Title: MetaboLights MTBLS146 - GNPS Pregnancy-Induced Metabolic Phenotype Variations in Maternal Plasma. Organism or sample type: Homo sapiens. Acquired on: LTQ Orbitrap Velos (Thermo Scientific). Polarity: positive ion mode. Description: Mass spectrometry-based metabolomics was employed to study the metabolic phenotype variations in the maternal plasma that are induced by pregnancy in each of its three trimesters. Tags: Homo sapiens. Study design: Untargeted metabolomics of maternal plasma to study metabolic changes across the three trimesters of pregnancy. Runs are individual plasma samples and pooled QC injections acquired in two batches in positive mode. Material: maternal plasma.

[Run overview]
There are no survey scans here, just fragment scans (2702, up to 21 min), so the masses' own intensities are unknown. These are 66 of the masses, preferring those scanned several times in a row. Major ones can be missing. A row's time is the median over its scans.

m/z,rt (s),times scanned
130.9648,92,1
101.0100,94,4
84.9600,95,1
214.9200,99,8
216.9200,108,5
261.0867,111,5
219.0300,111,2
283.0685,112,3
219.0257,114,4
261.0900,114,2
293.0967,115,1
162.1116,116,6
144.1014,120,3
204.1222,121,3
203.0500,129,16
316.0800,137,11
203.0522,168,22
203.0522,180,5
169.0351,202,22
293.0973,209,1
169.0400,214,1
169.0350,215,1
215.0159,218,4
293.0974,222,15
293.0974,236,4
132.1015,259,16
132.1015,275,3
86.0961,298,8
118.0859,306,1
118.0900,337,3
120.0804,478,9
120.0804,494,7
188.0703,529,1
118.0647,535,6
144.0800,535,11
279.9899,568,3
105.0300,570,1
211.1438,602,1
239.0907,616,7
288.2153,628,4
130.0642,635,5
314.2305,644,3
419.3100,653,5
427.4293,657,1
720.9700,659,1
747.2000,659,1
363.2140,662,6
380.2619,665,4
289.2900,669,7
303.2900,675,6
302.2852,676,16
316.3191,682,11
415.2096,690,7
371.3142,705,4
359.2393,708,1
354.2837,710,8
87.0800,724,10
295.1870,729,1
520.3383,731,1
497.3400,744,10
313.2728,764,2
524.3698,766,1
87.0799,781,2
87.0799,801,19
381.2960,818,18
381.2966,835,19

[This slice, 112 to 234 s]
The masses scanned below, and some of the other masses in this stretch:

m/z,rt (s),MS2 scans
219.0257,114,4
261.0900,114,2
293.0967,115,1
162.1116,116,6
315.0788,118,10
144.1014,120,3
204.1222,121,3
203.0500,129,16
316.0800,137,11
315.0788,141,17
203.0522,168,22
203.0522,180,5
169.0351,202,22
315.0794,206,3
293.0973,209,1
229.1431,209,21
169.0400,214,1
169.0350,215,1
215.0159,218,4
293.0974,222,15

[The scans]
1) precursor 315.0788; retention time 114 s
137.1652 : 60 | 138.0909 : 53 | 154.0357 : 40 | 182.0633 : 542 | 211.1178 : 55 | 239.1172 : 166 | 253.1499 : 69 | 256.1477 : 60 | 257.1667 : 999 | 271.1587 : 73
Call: Ion formula probably C10H16N2NaO8+. This scan alone may not settle the call. Much of the strong signal is not assigned to this ion.

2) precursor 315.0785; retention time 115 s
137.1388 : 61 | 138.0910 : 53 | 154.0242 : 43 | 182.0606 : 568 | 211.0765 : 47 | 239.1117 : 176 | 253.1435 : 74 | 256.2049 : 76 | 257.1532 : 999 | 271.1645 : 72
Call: Ion formula probably C10H16N2NaO8+. This scan alone may not settle the call. Much of the strong signal is not assigned to this ion.

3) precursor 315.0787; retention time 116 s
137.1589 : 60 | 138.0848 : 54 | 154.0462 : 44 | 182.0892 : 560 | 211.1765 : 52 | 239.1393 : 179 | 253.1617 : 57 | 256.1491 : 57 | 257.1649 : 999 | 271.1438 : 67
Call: Ion formula probably C10H16N2NaO8+. This scan alone may not settle the call. Much of the strong signal is not assigned to this ion.

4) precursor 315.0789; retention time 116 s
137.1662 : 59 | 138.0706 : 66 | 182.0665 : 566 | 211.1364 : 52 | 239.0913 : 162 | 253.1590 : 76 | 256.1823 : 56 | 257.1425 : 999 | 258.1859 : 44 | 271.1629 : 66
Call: Ion formula probably C10H16N2NaO8+. This scan alone may not settle the call. Much of the strong signal is not assigned to this ion.

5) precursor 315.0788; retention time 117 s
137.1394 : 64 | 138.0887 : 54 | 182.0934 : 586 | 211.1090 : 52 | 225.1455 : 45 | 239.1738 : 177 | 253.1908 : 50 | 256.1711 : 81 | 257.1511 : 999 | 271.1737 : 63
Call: Ion formula probably C10H16N2NaO8+. This scan alone may not settle the call. Much of the strong signal is not assigned to this ion.

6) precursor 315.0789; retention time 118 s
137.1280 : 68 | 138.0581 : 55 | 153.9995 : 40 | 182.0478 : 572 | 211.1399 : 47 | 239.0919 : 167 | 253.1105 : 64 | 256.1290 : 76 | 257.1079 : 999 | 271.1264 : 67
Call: Ion formula C10H16N2NaO8+; adduct and structure open. This scan alone may not settle the call. Much of the strong signal is not assigned to this ion.

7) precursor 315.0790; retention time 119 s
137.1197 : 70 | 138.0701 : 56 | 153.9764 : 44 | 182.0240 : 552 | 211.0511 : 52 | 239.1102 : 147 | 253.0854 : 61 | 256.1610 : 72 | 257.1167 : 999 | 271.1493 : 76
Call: Ion formula C10H16N2NaO8+; adduct and structure open. This scan alone may not settle the call. Much of the strong signal is not assigned to this ion.

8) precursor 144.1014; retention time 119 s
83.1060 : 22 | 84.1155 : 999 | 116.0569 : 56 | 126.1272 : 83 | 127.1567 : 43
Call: Ion formula probably C7H14NO2+. Much of the strong signal is not assigned to this ion.

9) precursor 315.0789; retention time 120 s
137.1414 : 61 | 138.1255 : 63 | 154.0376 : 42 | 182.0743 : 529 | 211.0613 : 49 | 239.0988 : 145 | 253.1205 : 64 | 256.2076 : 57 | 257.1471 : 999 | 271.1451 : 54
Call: Ion formula probably C10H16N2NaO8+. This scan alone may not settle the call. Much of the strong signal is not assigned to this ion.

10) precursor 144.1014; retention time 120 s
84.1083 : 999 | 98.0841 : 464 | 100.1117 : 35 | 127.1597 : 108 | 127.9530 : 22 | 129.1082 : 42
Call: Ion formula probably C7H14NO2+. This scan alone may not settle the call. Much of the strong signal is not assigned to this ion.

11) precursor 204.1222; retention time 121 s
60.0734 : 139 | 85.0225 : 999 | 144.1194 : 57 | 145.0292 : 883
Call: Ion formula C9H18NO4+; adduct and structure open. This scan alone may not settle the call. Much of the strong signal is not assigned to this ion.

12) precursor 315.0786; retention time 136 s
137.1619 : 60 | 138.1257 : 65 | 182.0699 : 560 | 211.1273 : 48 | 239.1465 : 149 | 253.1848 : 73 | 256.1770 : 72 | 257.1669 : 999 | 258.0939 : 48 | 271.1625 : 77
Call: Ion formula probably C10H16N2NaO8+. This scan alone may not settle the call. Much of the strong signal is not assigned to this ion.

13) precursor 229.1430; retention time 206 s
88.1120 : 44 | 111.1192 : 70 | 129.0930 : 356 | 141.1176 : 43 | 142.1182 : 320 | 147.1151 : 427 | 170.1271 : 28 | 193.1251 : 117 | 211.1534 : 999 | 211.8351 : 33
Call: Ion formula probably C12H21O4+. This scan alone may not settle the call. Much of the strong signal is not assigned to this ion.

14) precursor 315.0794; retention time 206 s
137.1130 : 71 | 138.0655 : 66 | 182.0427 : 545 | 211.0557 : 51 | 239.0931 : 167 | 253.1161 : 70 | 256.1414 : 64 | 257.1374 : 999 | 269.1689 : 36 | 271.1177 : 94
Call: Ion formula probably C10H16N2NaO8+. This scan alone may not settle the call. Much of the strong signal is not assigned to this ion.

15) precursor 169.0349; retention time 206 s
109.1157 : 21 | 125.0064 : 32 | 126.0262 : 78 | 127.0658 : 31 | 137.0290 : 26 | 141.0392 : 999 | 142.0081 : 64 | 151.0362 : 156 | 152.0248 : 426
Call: Likely Uric acid, O=c1[nH]c(=O)c2[nH]c(O)nc2[nH]1 (C5H4N4O3, [M+H]+). (p = 0.87).
Fragment ions: 141.0392: C4H5N4O2+
Structure candidates for C5H4N4O3 [M+H]+, most likely first: Uric acid, O=c1[nH]c(=O)c2[nH]c(O)nc2[nH]1 0.87; none of these 0.13

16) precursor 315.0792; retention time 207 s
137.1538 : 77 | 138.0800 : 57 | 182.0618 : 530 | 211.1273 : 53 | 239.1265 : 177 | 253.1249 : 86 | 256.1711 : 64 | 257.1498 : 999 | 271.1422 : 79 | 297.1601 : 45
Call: Ion formula probably C10H16N2NaO8+. This scan alone may not settle the call. Much of the strong signal is not assigned to this ion.

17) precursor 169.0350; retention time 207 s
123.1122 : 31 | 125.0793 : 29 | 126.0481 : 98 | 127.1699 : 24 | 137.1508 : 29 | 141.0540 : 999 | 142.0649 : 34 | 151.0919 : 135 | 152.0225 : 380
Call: Ion formula C5H5N4O3+; adduct and structure open. This scan alone may not settle the call. Much of the strong signal is not assigned to this ion.

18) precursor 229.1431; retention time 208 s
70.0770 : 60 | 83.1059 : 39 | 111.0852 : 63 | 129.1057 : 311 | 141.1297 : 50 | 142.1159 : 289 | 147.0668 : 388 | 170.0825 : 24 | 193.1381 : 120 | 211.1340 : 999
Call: Ion formula probably C12H21O4+. This scan alone may not settle the call. Much of the strong signal is not assigned to this ion.

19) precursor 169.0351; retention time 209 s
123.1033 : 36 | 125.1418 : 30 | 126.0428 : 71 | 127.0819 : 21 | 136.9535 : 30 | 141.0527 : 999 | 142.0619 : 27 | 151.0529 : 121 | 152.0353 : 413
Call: Ion formula C5H5N4O3+; adduct and structure open. This scan alone may not settle the call. Much of the strong signal is not assigned to this ion.

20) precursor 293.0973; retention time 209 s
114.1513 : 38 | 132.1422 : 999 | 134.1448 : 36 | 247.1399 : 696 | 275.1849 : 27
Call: Ion formula probably C10H17N2O8+. Another ion of the same compound would help confirm this. Much of the strong signal is not assigned to this ion.

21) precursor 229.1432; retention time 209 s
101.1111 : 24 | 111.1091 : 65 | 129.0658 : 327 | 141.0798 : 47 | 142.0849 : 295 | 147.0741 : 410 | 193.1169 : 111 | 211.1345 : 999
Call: Ion formula probably C12H21O4+. This scan alone may not settle the call. Much of the strong signal is not assigned to this ion.

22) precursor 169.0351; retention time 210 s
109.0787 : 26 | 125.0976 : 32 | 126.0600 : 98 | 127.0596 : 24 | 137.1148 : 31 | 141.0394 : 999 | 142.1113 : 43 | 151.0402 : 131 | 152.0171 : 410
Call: Likely Uric acid, O=c1[nH]c(=O)c2[nH]c(O)nc2[nH]1 (C5H4N4O3, [M+H]+). This scan alone may not settle the call. (p = 0.77).
Fragment ions: 141.0394: C4H5N4O2+
Structure candidates for C5H4N4O3 [M+H]+, most likely first: Uric acid, O=c1[nH]c(=O)c2[nH]c(O)nc2[nH]1 0.77; none of these 0.23

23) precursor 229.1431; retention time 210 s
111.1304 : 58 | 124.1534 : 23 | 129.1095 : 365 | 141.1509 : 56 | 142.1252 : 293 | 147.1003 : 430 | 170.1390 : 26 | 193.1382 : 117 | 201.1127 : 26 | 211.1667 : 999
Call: Ion formula C12H21O4+; adduct and structure open. This scan alone may not settle the call. Much of the strong signal is not assigned to this ion.

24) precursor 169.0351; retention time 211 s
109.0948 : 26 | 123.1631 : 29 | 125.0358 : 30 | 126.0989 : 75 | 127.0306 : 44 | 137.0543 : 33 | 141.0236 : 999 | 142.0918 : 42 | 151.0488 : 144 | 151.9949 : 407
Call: Ion formula C5H5N4O3+; adduct and structure open. This scan alone may not settle the call. Much of the strong signal is not assigned to this ion.

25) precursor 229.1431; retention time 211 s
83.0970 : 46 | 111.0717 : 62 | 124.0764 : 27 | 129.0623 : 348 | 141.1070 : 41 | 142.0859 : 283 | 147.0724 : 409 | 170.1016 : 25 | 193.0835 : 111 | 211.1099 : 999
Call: Ion formula probably C12H21O4+. This scan alone may not settle the call. Much of the strong signal is not assigned to this ion.

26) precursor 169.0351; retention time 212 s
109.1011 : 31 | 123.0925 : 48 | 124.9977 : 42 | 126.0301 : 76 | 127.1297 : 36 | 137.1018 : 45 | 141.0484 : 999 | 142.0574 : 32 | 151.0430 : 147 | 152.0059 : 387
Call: Ion formula probably C5H5N4O3+. Much of the strong signal is not assigned to this ion.

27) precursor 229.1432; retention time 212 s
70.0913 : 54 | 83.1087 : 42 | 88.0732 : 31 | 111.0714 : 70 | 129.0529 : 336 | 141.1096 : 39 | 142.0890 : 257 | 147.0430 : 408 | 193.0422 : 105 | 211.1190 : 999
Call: Ion formula C12H21O4+; adduct and structure open. This scan alone may not settle the call. Much of the strong signal is not assigned to this ion.

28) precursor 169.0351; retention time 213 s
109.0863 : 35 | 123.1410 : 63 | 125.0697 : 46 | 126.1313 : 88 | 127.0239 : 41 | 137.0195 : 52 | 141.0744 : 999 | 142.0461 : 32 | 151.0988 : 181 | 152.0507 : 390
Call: Ion formula C5H5N4O3+; adduct and structure open. This scan alone may not settle the call. Much of the strong signal is not assigned to this ion.

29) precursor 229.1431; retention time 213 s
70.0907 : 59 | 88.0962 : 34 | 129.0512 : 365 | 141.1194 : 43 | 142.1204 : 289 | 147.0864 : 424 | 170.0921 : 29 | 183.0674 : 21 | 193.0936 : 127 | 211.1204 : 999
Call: Ion formula probably C12H21O4+. This scan alone may not settle the call. Much of the strong signal is not assigned to this ion.

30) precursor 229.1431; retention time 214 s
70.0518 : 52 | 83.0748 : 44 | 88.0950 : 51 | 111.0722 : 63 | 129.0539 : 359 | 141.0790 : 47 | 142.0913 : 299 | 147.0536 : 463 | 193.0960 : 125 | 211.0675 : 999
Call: Ion formula C12H21O4+; adduct and structure open. This scan alone may not settle the call. Much of the strong signal is not assigned to this ion.

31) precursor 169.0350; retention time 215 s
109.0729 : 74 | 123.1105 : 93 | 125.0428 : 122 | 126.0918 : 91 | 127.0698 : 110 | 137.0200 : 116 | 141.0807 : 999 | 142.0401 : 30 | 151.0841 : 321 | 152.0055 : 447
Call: Ion formula probably C5H5N4O3+. This scan alone may not settle the call. Much of the strong signal is not assigned to this ion.

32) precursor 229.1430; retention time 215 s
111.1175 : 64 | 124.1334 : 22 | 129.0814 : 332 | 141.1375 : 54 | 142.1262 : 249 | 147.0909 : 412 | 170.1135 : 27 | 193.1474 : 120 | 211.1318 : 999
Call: Ion formula probably C12H21O4+. This scan alone may not settle the call. Much of the strong signal is not assigned to this ion.

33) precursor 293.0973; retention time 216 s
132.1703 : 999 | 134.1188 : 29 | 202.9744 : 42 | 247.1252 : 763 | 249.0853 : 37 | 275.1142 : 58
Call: Reads as metal adduct ion. This scan alone may not settle the call. (p = 0.79)

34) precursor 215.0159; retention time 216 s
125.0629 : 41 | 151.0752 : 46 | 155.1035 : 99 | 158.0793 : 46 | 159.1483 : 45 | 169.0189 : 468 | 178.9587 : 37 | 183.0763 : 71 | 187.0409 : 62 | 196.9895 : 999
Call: Ion formula probably C6H8NaO7+. This scan alone may not settle the call. Much of the strong signal is not assigned to this ion.

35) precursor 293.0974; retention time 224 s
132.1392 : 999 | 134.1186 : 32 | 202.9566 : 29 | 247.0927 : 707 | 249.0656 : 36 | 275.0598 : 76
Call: Ion formula probably C10H17N2O8+. Another ion of the same compound would help confirm this. Much of the strong signal is not assigned to this ion.

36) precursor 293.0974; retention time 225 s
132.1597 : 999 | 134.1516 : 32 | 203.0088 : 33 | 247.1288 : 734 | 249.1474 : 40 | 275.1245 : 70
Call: Ion formula probably C10H17N2O8+. Another ion of the same compound would help confirm this. Much of the strong signal is not assigned to this ion.

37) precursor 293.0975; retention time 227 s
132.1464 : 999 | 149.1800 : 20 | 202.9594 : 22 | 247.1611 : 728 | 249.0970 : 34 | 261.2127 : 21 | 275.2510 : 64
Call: Ion formula probably C10H17N2O8+. Another ion of the same compound would help confirm this. Much of the strong signal is not assigned to this ion.

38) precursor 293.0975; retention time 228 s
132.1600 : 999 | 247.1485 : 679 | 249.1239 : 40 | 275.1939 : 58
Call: Ion formula probably C10H17N2O8+. Another ion of the same compound would help confirm this. Much of the strong signal is not assigned to this ion.

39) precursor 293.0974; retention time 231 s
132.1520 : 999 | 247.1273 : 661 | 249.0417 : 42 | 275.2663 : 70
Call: Ion formula probably C10H17N2O8+. Another ion of the same compound would help confirm this. Much of the strong signal is not assigned to this ion.

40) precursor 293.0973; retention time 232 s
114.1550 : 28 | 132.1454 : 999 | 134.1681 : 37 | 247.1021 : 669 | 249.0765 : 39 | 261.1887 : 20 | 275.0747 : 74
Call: Ion formula probably C10H17N2O8+. Another ion of the same compound would help confirm this. Much of the strong signal is not assigned to this ion.

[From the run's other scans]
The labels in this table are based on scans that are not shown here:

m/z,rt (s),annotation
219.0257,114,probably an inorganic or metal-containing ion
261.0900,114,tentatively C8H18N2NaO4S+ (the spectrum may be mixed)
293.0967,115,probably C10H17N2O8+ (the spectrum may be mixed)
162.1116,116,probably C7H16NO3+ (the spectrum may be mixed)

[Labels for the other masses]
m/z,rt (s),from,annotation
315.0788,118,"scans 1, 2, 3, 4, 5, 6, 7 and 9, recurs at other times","tentatively C10H16N2NaO8+ (the spectrum may be mixed) (perhaps background, or a peak's tail)"
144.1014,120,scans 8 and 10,tentatively C7H14NO2+ (the spectrum may be mixed)
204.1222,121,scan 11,probably C9H18NO4+ (the spectrum may be mixed)
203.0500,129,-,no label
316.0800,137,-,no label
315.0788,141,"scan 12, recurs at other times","tentatively C10H16N2NaO8+ (the spectrum may be mixed) (perhaps background, or a peak's tail)"
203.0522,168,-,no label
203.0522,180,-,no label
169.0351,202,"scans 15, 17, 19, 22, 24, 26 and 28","likely Uric acid, C5H4N4O3 [M+H]+"
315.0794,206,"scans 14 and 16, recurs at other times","tentatively C10H16N2NaO8+ (the spectrum may be mixed) (perhaps background, or a peak's tail)"
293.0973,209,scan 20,tentatively C10H17N2O8+ (the spectrum may be mixed)
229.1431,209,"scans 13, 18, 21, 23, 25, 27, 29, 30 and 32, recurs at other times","tentatively C12H21O4+ (the spectrum may be mixed) (perhaps background, or a peak's tail)"
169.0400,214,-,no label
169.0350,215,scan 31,tentatively C5H5N4O3+ (the spectrum may be mixed)
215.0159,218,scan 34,tentatively C6H8NaO7+ (the spectrum may be mixed)
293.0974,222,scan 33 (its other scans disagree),probably a metal adduct ion